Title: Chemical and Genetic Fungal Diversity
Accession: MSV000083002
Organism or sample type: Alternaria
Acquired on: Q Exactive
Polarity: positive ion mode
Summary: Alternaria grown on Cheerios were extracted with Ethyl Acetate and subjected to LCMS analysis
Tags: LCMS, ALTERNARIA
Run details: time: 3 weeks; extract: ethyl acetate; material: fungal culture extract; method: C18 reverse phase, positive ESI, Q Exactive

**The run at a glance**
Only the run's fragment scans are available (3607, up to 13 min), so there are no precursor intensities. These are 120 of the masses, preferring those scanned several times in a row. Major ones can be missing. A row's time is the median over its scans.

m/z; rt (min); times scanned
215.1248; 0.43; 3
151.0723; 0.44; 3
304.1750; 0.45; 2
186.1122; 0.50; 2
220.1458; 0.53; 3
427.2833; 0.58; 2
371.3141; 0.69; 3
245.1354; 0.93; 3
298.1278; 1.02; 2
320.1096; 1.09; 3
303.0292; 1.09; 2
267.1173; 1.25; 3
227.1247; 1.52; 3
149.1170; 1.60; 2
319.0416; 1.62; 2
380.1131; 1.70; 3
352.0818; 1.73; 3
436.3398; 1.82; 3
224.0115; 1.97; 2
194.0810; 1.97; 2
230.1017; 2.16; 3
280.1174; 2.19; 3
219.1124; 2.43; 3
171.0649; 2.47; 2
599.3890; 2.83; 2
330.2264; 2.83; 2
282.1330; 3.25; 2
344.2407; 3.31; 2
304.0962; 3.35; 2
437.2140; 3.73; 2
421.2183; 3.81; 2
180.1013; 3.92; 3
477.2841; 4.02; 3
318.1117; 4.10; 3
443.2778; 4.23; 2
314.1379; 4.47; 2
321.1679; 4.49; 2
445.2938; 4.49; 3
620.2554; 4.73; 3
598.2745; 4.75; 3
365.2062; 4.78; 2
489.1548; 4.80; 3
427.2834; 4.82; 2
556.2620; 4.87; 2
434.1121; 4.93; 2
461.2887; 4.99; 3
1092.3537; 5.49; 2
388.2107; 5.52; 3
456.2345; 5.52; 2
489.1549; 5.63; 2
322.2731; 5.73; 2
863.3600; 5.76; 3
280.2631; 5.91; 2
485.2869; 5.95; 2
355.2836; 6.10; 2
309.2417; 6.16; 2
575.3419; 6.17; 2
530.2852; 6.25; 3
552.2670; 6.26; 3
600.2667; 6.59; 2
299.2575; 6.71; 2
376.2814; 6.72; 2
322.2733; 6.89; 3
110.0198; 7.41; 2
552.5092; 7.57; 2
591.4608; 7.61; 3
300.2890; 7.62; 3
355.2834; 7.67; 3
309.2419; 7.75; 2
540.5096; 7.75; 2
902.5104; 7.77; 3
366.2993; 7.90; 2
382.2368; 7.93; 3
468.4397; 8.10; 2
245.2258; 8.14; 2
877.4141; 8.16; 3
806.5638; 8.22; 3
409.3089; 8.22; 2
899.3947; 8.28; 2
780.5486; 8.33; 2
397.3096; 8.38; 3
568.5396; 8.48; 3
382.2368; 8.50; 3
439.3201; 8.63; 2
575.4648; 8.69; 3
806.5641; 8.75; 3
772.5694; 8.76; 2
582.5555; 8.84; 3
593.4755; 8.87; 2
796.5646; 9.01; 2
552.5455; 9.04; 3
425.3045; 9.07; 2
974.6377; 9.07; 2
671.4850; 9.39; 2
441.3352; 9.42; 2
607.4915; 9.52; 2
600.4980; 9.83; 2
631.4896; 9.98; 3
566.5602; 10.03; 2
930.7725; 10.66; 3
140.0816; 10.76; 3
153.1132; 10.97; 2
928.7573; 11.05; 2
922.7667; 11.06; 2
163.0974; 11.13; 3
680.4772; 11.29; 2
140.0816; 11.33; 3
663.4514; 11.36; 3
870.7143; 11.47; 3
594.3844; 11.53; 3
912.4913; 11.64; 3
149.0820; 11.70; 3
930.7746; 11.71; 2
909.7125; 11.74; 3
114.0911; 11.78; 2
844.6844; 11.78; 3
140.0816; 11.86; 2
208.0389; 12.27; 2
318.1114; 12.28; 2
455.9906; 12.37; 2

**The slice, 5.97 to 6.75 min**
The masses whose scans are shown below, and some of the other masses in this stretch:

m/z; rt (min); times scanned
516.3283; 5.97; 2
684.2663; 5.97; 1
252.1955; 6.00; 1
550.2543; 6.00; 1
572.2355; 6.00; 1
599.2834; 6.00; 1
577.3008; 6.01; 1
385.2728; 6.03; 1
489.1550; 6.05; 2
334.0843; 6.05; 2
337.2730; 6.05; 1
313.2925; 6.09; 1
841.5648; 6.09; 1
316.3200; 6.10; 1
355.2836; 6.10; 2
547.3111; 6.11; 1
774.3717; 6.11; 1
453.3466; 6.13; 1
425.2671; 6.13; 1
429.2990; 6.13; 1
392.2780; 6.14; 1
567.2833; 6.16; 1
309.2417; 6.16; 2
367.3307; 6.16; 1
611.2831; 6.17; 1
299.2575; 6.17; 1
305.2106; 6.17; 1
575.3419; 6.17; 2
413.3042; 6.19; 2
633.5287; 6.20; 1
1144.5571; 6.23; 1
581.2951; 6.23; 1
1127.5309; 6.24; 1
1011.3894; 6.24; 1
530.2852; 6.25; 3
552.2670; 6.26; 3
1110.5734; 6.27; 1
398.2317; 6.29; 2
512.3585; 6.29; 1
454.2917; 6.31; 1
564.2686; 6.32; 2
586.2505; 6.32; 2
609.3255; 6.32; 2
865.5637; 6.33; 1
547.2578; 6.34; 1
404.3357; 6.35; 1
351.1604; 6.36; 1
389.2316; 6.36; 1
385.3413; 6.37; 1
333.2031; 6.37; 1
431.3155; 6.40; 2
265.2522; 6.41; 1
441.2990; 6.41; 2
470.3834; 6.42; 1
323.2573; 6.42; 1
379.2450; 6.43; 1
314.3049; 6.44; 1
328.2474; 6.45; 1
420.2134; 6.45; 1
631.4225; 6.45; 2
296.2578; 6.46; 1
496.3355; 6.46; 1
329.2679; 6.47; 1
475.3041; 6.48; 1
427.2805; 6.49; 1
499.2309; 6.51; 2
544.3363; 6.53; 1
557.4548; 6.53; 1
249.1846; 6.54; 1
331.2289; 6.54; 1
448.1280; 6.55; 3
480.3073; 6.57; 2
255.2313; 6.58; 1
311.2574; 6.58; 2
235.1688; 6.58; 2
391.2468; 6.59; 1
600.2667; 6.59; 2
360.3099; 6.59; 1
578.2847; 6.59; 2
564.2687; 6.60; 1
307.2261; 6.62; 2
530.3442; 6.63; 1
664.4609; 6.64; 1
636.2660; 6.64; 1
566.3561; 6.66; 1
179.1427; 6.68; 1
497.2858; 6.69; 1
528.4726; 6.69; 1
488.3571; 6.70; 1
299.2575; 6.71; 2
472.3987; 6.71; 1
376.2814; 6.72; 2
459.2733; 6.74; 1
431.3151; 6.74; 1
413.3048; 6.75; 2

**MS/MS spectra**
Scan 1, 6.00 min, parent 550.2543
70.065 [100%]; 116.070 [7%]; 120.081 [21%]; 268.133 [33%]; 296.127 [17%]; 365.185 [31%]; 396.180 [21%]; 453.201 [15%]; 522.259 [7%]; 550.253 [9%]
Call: Ion C30H36N3O7+, likely [M+H]+ of C30H35N3O7; structure open. Class: Peptidomimetics.
Peak assignments: 70.065 = C4H8N+; 116.070 = C5H10NO2+; 120.081 = C8H10N+; 268.133 = C17H18NO2+; 296.127 = C18H18NO3+; 365.185 = C22H25N2O3+; 396.180 = C23H26NO5+; 453.201 = C25H29N2O6+ (C5H7NO lost); 522.259 = C29H36N3O6+ (CO lost); 550.253 = precursor
Possible structures for C30H35N3O7 [M+H]+ (probability): 16% CC(C)C1OC(=O)C(Cc2ccccc2)NC(=O)C(Cc2ccccc2)OC(=O)C2CCCN2C(=O)CNC1=O (in silico); 84% something else

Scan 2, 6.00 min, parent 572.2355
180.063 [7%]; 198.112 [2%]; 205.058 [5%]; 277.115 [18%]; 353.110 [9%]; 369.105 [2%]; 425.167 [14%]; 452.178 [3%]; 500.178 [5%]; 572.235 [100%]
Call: Appears at about the same time as scan 1, and together they fit one molecule, C30H35N3O7, as [M+H]+ there and [M+Na]+ here. So this ion is probably C30H35N3NaO7+.
Peak assignments: 180.063 = C7H11NNaO3+; 198.112 = C10H16NO3+; 205.058 = C8H10N2NaO3+; 277.115 = C12H18N2NaO4+; 353.110 = C17H18N2NaO5+; 369.105 = C17H18N2NaO6+; 425.167 = C21H26N2NaO6+; 452.178 = C22H27N3NaO6+; 500.178 = C26H27N3NaO6+ (C4H8O lost); 572.235 = precursor

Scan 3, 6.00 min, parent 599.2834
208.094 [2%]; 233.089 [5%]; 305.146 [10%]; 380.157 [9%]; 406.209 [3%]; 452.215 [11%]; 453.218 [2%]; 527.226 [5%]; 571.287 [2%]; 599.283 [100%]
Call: Ion C32H40N4NaO6+, likely [M+Na]+ of C32H40N4O6; structure open. This ion alone may not settle the call.
Peak assignments: 208.094 = C9H15NNaO3+; 233.089 = C10H14N2NaO3+; 305.146 = C14H22N2NaO4+; 380.157 = C19H23N3NaO4+; 406.209 = C22H29N3NaO3+; 452.215 = C23H31N3NaO5+; 527.226 = C28H32N4NaO5+ (C4H8O lost); 571.287 = C31H40N4NaO5+ (CO lost); 599.283 = precursor

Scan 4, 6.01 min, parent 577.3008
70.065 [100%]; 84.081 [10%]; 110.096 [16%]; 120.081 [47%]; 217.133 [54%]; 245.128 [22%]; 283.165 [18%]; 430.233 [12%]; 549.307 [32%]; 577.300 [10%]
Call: Elutes with scan 3, and together they fit one molecule, C32H40N4O6, as [M+Na]+ there and [M+H]+ here. The ion is then C32H41N4O6+.
Peak assignments: 70.065 = C4H8N+; 84.081 = C5H10N+; 110.096 = C7H12N+; 120.081 = C8H10N+; 217.133 = C13H17N2O+; 245.128 = C14H17N2O2+; 283.165 = C14H23N2O4+; 430.233 = C23H32N3O5+; 549.307 = C31H41N4O5+ (CO lost); 577.300 = precursor

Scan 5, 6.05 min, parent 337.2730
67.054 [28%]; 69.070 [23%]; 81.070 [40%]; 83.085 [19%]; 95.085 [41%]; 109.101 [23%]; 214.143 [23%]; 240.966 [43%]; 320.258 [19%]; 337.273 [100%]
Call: Ion formula C21H37O3+; adduct and structure open.
Peak assignments: 67.054 = C5H7+; 69.070 = C5H9+; 81.070 = C6H9+; 83.085 = C6H11+; 95.085 = C7H11+; 109.101 = C8H13+; 337.273 = precursor

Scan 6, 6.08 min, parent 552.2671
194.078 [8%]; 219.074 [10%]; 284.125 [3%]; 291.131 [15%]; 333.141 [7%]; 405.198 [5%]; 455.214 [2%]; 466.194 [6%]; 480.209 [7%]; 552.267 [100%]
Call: Ion C28H39N3NaO7+, likely [M+Na]+ of C28H39N3O7; structure open.
Peak assignments: 194.078 = C8H13NNaO3+; 219.074 = C9H12N2NaO3+; 284.125 = C15H19NNaO3+; 291.131 = C13H20N2NaO4+; 333.141 = C15H22N2NaO5+; 405.198 = C19H30N2NaO6+; 455.214 = C23H32N2NaO6+ (C5H7NO lost); 466.194 = C23H29N3NaO6+ (C5H10O lost); 480.209 = C24H31N3NaO6+ (C4H8O lost); 552.267 = precursor

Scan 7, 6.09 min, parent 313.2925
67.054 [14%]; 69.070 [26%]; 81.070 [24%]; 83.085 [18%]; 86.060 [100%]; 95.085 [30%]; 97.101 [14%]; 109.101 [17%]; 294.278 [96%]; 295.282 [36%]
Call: Ion formula probably C19H38NO2+. What was isolated is the M+1 isotope of that ion.

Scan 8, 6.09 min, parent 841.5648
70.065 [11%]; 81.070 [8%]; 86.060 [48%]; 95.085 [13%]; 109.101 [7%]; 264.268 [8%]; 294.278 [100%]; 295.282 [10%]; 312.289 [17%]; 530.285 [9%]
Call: Low-mass fragments fit 109.101 C8H13+, 95.085 C7H11+, 86.060 C4H8NO+, 81.070 C6H9+, 70.065 C4H8N+. No confident formula. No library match.

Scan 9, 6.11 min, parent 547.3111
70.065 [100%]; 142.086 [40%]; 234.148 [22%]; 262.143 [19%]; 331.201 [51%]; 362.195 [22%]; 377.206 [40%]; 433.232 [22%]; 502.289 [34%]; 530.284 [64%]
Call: Ion C28H43N4O7+, likely [M+NH4]+ of C28H39N3O7; structure open.
Peak assignments: 70.065 = C4H8N+; 142.086 = C7H12NO2+; 234.148 = C14H20NO2+; 262.143 = C15H20NO3+; 331.201 = C19H27N2O3+; 362.195 = C20H28NO5+; 377.206 = C20H29N2O5+; 433.232 = C23H33N2O6+; 502.289 = C27H40N3O6+ (CH3NO lost); 530.284 = C28H40N3O7+ (NH3 lost)

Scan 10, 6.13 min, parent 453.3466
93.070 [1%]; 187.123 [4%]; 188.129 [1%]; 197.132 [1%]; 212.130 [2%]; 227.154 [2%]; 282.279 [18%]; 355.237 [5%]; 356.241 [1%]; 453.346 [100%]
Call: Ion formula probably C29H45N2O2+.
Peak assignments: 187.123 = C12H15N2+; 197.132 = C15H17+; 212.130 = C14H16N2+•; 227.154 = C15H19N2+; 282.279 = C18H36NO+; 355.237 = C22H31N2O2+ (C7H14 lost); 453.346 = precursor

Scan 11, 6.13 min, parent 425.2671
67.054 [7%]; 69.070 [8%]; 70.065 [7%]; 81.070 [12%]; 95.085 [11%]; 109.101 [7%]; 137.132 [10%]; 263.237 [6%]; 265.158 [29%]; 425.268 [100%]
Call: Low-mass fragments fit 137.132 C10H17+, 109.101 C8H13+, 95.085 C7H11+, 81.070 C6H9+, 70.065 C4H8N+, 69.070 C5H9+, 67.054 C5H7+. Often a marker: 70.065 (proline immonium); isomers are possible. No confident formula. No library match.

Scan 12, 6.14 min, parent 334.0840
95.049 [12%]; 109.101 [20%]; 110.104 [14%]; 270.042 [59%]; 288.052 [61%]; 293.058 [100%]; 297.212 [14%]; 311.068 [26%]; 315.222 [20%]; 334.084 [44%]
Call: Low-mass fragments fit 109.101 C8H13+, 95.049 C6H7O+. No confident formula. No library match.

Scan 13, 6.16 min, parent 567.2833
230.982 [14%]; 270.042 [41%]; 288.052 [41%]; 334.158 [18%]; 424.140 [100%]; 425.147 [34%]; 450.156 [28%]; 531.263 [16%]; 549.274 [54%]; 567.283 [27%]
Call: Precursor loses H2O to 549.274, 2 H2O to 531.263. Candidate ion formulas, none certain: C27H43N4O7S+, score 0.37. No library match.

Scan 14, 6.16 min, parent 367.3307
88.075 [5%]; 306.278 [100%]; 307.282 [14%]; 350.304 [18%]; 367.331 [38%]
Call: [M+H]+ of C22H42N2O2; a weak lead is N-[2-(2-hydroxyethylamino)ethyl]octadeca-9,12-dienamide, CCCCCC=CCC=CCCCCCCCC(=O)NCCNCCO or something close to it. Class: Carboximidic acids and derivatives.
Peak assignments: 88.075 = C4H10NO+; 306.278 = C20H36NO+ (C2H7NO lost); 350.304 = C22H40NO2+ (NH3 lost); 367.331 = precursor

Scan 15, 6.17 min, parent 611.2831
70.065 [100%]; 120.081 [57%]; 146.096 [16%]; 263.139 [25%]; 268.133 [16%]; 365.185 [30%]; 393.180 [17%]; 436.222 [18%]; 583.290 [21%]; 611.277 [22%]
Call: Ion C33H40N4NaO6+, likely [M+Na]+ of C33H40N4O6; structure open. This ion alone may not settle the call.
Peak assignments: 70.065 = C4H8N+; 120.081 = C8H10N+; 146.096 = C10H12N+; 263.139 = C14H19N2O3+; 268.133 = C17H18NO2+; 365.185 = C22H25N2O3+; 393.180 = C23H25N2O4+; 436.222 = C25H30N3O4+; 611.277 = precursor

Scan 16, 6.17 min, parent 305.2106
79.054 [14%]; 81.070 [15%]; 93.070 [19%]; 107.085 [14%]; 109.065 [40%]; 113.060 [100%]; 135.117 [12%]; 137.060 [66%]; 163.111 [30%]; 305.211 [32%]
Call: Level 3: related to the [M+H]+ ion of Nandrolone, CC12CCC3C4CCC(=O)C=C4CCC3C1CCC2O, with +CH2O (+30.0106 Da). Likely C19H28O3, observed as [M+H]+. The formula is firmer than the structure.
Peak assignments: 79.054 = C6H7+; 81.070 = C6H9+; 93.070 = C7H9+; 107.085 = C8H11+; 109.065 = C7H9O+; 113.060 = C6H9O2+; 135.117 = C10H15+; 137.060 = C8H9O2+; 163.111 = C11H15O+; 305.211 = precursor

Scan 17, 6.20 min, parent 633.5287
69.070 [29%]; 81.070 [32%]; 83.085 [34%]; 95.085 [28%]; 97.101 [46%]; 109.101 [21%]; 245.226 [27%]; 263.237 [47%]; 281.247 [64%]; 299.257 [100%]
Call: Ion formula C36H73O8+; adduct and structure open.
Peak assignments: 69.070 = C5H9+; 81.070 = C6H9+; 83.085 = C6H11+; 95.085 = C7H11+; 97.101 = C7H13+; 109.101 = C8H13+; 245.226 = C18H29+; 263.237 = C18H31O+; 281.247 = C18H33O2+; 299.257 = C18H35O3+

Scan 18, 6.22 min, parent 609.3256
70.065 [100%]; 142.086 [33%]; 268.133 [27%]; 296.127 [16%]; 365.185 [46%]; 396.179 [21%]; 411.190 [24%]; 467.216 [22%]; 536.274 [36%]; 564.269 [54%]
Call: Precursor loses C2H7N to 564.269. Low-mass fragments fit 142.086 C7H12NO2+, 70.065 C4H8N+. Often a marker: 70.065 (proline immonium); isomers are possible. No confident formula. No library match.

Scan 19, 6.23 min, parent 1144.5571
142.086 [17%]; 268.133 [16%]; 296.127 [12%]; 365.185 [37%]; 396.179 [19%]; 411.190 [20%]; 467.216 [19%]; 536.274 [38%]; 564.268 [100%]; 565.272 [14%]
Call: Ion formula C62H78N7O14+; adduct and structure open. This ion alone may not settle the call. Much of the strong signal is not assigned to this ion.

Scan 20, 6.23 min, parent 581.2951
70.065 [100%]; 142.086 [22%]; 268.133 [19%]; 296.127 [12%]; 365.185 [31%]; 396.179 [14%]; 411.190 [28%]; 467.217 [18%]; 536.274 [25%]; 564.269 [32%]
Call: Ion C31H41N4O7+, likely [M+NH4]+ of C31H37N3O7; structure open. Class: Peptidomimetics.
Peak assignments: 70.065 = C4H8N+; 142.086 = C7H12NO2+; 268.133 = C17H18NO2+; 296.127 = C18H18NO3+; 365.185 = C22H25N2O3+; 396.179 = C23H26NO5+; 411.190 = C23H27N2O5+; 467.217 = C26H31N2O6+; 536.274 = C30H38N3O6+ (CH3NO lost); 564.269 = C31H38N3O7+ (NH3 lost)
Possible structures for C31H37N3O7 [M+NH4]+ (probability): 18% CC1NC(=O)C(C(C)C)OC(=O)C(Cc2ccccc2)NC(=O)C(Cc2ccccc2)OC(=O)C2CCCN2C1=O (in silico); 82% something else

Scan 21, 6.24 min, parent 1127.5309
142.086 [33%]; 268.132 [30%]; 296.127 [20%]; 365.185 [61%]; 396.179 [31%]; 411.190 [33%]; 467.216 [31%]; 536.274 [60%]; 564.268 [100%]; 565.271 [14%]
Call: Appears at about the same time as scan 20, and together they fit one molecule, C31H37N3O7, as [M+NH4]+ there and [2M+H]+ here. So this ion is probably C62H75N6O14+.
Peak assignments: 142.086 = C7H12NO2+; 268.132 = C17H18NO2+; 296.127 = C18H18NO3+; 365.185 = C22H25N2O3+; 396.179 = C23H26NO5+; 411.190 = C23H27N2O5+; 467.216 = C26H31N2O6+

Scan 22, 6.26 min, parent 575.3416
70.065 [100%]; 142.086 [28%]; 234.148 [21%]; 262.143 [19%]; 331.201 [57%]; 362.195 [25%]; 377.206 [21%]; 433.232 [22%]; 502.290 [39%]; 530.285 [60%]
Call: Ion C30H47N4O7+, likely [M+H]+ of C30H46N4O7; structure open. A better scan would help confirm this.
Peak assignments: 70.065 = C4H8N+; 142.086 = C7H12NO2+; 234.148 = C14H20NO2+; 262.143 = C15H20NO3+; 331.201 = C19H27N2O3+; 362.195 = C20H28NO5+; 377.206 = C20H29N2O5+; 433.232 = C23H33N2O6+; 502.290 = C27H40N3O6+ (C3H7NO lost); 530.285 = C28H40N3O7+ (C2H7N lost)

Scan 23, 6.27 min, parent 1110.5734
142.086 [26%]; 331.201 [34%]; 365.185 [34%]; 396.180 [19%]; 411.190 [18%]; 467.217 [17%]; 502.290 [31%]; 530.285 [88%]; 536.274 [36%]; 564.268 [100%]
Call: Low-mass fragments fit 142.086 C7H12NO2+. No confident formula. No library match.

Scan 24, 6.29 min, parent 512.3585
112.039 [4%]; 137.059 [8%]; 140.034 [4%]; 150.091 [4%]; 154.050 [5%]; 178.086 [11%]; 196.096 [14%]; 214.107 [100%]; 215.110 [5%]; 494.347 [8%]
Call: Ion C28H50NO7+, likely [M+H]+ of C28H49NO7; structure open.
Peak assignments: 137.059 = C8H9O2+; 150.091 = C9H12NO+; 154.050 = C7H8NO3+; 178.086 = C10H12NO2+; 196.096 = C10H14NO3+; 214.107 = C10H16NO4+; 494.347 = C28H48NO6+ (H2O lost)

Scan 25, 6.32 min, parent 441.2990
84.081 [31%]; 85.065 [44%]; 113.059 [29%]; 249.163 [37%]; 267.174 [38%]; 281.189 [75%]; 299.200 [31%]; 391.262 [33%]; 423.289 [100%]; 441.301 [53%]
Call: Precursor loses H2O to 423.289. Low-mass fragments fit 113.059 C6H9O2+, 85.065 C5H9O+, 84.081 C5H10N+. Often a marker: 84.081 (lysine or pipecolate immonium); isomers are possible. No confident formula. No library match.

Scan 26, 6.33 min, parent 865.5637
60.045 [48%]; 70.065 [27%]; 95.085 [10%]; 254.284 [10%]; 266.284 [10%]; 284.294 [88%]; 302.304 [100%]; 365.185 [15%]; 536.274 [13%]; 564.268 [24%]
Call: Low-mass fragments fit 95.085 C7H11+, 70.065 C4H8N+, 60.045 C2H6NO+. Often a marker: 70.065 (proline immonium); isomers are possible. No confident formula. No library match.

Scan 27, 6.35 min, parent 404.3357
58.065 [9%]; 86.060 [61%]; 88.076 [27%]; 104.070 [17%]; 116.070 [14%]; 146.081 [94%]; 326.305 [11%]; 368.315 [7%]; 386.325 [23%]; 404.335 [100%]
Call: Ion formula C22H46NO5+; adduct and structure open.
Peak assignments: 58.065 = C3H8N+; 86.060 = C4H8NO+; 88.076 = C4H10NO+; 104.070 = C4H10NO2+; 116.070 = C5H10NO2+; 146.081 = C6H12NO3+; 326.305 = C20H40NO2+ (C2H6O3 lost); 368.315 = C22H42NO3+ (2 H2O lost); 386.325 = C22H44NO4+ (H2O lost); 404.335 = precursor

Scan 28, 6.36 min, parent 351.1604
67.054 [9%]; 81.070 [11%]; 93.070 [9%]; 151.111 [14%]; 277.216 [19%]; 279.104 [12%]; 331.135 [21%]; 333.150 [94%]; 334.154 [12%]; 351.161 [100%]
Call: C20H20FN4O+ fits the precursor's mass; [M+H]+ of C20H19FN4O. Structure not assigned.
Peak assignments: 67.054 = C5H7+; 81.070 = C6H9+; 93.070 = C7H9+; 151.111 = C10H15O+; 279.104 = C16H12FN4+ (C4H8O lost); 333.150 = C20H18FN4+ (H2O lost); 351.161 = precursor

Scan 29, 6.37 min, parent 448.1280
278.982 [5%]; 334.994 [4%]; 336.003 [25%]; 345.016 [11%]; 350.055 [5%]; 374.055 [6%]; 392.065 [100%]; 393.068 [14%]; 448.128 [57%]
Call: Reads as metal adduct ion.

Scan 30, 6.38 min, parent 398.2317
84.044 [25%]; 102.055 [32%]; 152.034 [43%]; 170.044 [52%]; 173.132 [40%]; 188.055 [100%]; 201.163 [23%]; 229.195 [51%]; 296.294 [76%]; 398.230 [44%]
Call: Ion C24H32NO4+, likely [M+H]+ of C24H31NO4; structure open. Class: Pyrrolines.
Peak assignments: 84.044 = C4H6NO+; 102.055 = C4H8NO2+; 152.034 = C7H6NO3+; 170.044 = C7H8NO4+; 173.132 = C13H17+; 201.163 = C15H21+; 229.195 = C17H25+; 398.230 = precursor
Possible structures for C24H31NO4 [M+H]+ (probability): 15% Altercrasin E, CC=CC1C=C2C=CC3CC(C)CCC3C2(C)C(=O)C12C(=O)NC(C(C)O)C2=O; 10% CC=CC=CC1C=CC2CC(C)C=CC2C1(C)C(O)=C1C(=O)NC(C(C)O)C1=O (in silico); 75% something else

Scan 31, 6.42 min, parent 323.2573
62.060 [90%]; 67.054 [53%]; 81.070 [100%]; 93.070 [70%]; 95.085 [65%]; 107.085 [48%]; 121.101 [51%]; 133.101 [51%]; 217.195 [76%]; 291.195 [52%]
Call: Ion C20H35O3+, likely [M+H]+ of C20H34O3; structure open.
Peak assignments: 67.054 = C5H7+; 81.070 = C6H9+; 93.070 = C7H9+; 95.085 = C7H11+; 107.085 = C8H11+; 121.101 = C9H13+; 133.101 = C10H13+; 217.195 = C16H25+

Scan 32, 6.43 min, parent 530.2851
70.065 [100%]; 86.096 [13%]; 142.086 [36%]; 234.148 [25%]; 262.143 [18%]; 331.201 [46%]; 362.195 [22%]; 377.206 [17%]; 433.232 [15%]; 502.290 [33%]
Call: This mass peaks at the same time as that of scan 6, and together they fit one molecule, C28H39N3O7, as [M+Na]+ there and [M+H]+ here. The ion is then C28H40N3O7+.
Peak assignments: 70.065 = C4H8N+; 86.096 = C5H12N+; 142.086 = C7H12NO2+; 234.148 = C14H20NO2+; 262.143 = C15H20NO3+; 331.201 = C19H27N2O3+; 362.195 = C20H28NO5+; 377.206 = C20H29N2O5+; 433.232 = C23H33N2O6+ (C5H7NO lost); 502.290 = C27H40N3O6+ (CO lost)

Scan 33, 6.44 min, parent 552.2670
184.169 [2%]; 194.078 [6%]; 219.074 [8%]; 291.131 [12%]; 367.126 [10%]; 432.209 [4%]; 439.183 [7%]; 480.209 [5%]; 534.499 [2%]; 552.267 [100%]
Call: Ion C28H39N3NaO7+, likely [M+Na]+ of C28H39N3O7; structure open.
Peak assignments: 184.169 = C11H22NO+; 194.078 = C8H13NNaO3+; 219.074 = C9H12N2NaO3+; 291.131 = C13H20N2NaO4+; 367.126 = C18H20N2NaO5+; 432.209 = C20H31N3NaO6+; 439.183 = C22H28N2NaO6+; 480.209 = C24H31N3NaO6+ (C4H8O lost); 552.267 = precursor

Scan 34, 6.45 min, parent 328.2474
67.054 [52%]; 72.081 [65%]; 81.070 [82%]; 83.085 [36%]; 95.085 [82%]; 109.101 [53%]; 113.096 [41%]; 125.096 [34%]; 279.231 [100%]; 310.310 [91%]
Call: Ion formula C18H34NO4+; adduct and structure open.
Peak assignments: 67.054 = C5H7+; 81.070 = C6H9+; 83.085 = C6H11+; 95.085 = C7H11+; 109.101 = C8H13+; 113.096 = C7H13O+; 125.096 = C8H13O+

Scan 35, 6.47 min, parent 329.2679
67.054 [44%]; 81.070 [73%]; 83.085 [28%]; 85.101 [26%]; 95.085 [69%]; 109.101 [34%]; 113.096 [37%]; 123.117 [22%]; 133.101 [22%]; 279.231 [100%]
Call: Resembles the [M+H]+ spectrum of FA 18:1;O2 (m/z 315.2530); the precursor differs by +CH2. Formula C19H36O4, [M+H]+. Probably one more CH2 (methylated form or homolog); the site is not known. The link is tentative.
Peak assignments: 67.054 = C5H7+; 81.070 = C6H9+; 83.085 = C6H11+; 85.101 = C6H13+; 95.085 = C7H11+; 109.101 = C8H13+; 113.096 = C7H13O+; 123.117 = C9H15+; 133.101 = C10H13+; 279.231 = C18H31O2+

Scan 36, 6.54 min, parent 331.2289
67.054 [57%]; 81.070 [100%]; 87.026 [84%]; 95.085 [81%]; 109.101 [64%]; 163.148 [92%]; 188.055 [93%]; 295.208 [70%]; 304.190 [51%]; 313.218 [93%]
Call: Ion formula probably C21H31O3+.
Peak assignments: 67.054 = C5H7+; 81.070 = C6H9+; 95.085 = C7H11+; 109.101 = C8H13+; 163.148 = C12H19+

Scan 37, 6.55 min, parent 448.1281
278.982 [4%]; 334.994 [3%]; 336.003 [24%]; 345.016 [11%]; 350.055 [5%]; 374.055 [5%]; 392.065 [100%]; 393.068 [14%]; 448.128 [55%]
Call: Reads as metal adduct ion.

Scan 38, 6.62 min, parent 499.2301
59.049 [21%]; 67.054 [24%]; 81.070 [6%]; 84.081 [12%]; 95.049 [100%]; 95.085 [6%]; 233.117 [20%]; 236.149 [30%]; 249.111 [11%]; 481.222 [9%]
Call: Low-mass fragments fit 95.085 C7H11+, 95.049 C6H7O+, 84.081 C5H10N+, 81.070 C6H9+, 67.054 C5H7+, 59.049 C3H7O+. No confident formula. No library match.

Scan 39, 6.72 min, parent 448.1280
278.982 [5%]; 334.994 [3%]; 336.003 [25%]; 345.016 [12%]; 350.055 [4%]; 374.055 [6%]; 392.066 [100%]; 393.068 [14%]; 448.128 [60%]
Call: Reads as metal adduct ion.

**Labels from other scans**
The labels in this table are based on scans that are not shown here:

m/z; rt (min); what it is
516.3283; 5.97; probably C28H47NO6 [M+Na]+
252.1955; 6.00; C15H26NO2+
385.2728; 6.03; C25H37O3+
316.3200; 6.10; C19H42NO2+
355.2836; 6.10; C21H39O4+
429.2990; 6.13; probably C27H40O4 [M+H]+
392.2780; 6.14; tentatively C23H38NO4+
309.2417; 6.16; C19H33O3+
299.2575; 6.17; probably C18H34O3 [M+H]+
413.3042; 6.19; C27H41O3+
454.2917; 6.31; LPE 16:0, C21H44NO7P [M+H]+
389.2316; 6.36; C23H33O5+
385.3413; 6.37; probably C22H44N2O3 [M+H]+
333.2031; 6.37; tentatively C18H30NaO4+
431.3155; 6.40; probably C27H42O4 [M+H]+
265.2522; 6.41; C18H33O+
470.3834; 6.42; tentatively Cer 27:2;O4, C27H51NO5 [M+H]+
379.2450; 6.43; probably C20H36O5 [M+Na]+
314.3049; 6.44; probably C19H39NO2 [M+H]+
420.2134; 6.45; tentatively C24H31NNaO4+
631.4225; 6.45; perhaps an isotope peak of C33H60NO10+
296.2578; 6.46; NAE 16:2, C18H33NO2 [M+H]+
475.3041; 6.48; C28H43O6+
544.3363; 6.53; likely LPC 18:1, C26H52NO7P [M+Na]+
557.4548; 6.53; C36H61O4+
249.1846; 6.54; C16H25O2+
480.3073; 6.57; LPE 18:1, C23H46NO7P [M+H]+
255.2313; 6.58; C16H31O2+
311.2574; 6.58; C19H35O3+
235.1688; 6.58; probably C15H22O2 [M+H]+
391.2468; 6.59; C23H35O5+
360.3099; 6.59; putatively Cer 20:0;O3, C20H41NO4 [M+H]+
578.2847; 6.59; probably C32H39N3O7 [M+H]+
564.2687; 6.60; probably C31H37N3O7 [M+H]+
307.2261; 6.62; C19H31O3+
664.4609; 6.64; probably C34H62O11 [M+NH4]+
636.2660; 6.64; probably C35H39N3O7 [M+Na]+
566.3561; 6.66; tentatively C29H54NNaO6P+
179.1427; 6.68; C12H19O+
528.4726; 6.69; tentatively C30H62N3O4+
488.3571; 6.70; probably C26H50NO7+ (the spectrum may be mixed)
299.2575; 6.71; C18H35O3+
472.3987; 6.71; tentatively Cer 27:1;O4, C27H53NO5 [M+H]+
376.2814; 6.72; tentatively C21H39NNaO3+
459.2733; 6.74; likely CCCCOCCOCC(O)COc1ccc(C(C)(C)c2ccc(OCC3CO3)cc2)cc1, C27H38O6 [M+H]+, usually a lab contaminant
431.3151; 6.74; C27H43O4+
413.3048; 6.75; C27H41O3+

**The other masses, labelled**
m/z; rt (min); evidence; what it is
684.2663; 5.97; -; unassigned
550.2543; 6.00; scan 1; probably C30H35N3O7 [M+H]+
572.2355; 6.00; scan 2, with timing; probably [M+Na]+ of the molecule that gives 550.2543 (C30H35N3O7)
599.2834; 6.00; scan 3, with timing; probably [M+Na]+ of the molecule that gives 577.3008 (C32H40N4O6)
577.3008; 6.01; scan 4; probably C32H40N4O6 [M+H]+
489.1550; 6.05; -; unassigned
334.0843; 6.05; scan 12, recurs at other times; unassigned (perhaps background, or a peak's tail)
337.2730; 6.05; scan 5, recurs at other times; C21H37O3+ (perhaps background, or a peak's tail)
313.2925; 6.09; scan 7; perhaps an isotope peak of C19H38NO2+
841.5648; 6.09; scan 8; unassigned
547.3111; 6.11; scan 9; probably C28H39N3O7 [M+NH4]+
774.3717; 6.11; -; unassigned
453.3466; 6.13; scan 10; tentatively C29H45N2O2+
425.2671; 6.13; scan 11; unassigned
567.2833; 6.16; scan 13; unassigned
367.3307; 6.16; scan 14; tentatively N-[2-(2-hydroxyethylamino)ethyl]octadeca-9,12-dienamide or an isomer, C22H42N2O2 [M+H]+
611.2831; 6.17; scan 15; probably C33H40N4O6 [M+Na]+
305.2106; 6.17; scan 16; probably C19H28O3 [M+H]+
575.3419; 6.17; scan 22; probably C30H46N4O7 [M+H]+
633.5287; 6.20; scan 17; C36H73O8+
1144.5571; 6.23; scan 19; probably C62H78N7O14+ (the spectrum may be mixed)
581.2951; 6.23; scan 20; probably C31H37N3O7 [M+NH4]+
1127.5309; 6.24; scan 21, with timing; probably [2M+H]+ of the molecule that gives 581.2951 (C31H37N3O7)
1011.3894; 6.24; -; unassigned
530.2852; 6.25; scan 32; probably C28H39N3O7 [M+H]+
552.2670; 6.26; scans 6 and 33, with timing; probably [M+Na]+ of the molecule that gives 530.2852 (C28H39N3O7)
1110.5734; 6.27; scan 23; unassigned
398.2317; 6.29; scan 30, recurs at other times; probably C24H31NO4 [M+H]+ (perhaps background, or a peak's tail)
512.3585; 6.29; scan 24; probably C28H49NO7 [M+H]+
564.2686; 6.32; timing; probably [M+H]+ of the molecule that gives 581.2951 (C31H37N3O7)
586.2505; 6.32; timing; probably [M+Na]+ of the molecule that gives 581.2951 (C31H37N3O7)
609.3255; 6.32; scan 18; unassigned
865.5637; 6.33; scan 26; unassigned
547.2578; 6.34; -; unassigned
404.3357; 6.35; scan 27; C22H46NO5+
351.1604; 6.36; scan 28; probably C20H19FN4O [M+H]+
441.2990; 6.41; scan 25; unassigned
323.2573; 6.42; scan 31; probably C20H34O3 [M+H]+
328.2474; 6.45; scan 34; C18H34NO4+
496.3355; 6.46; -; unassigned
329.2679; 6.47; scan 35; probably C19H36O4 [M+H]+
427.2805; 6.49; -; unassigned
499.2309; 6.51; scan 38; unassigned
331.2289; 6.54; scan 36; tentatively C21H31O3+
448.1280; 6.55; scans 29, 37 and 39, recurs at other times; probably a metal adduct ion (perhaps background, or a peak's tail)
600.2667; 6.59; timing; probably [M+Na]+ of the molecule that gives 578.2847 (C32H39N3O7)
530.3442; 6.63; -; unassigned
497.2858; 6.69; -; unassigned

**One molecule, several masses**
- At 6.00 min, 2 masses probably come from one molecule, C30H35N3O7: 550.2543 [M+H]+ and 572.2355 [M+Na]+.
- At 6.01 min, 2 masses probably come from one molecule, C32H40N4O6: 577.3008 [M+H]+ and 599.2834 [M+Na]+.
- At 6.23 min, 4 masses probably come from one molecule, C31H37N3O7: 581.2951 [M+NH4]+, 564.2686 [M+H]+, 586.2505 [M+Na]+ and 1127.5309 [2M+H]+.
- At 6.25 min, 2 masses probably come from one molecule, C28H39N3O7: 530.2852 [M+H]+ and 552.2670 [M+Na]+.
- At 6.59 min, 2 masses probably come from one molecule, C32H39N3O7: 578.2847 [M+H]+ and 600.2667 [M+Na]+.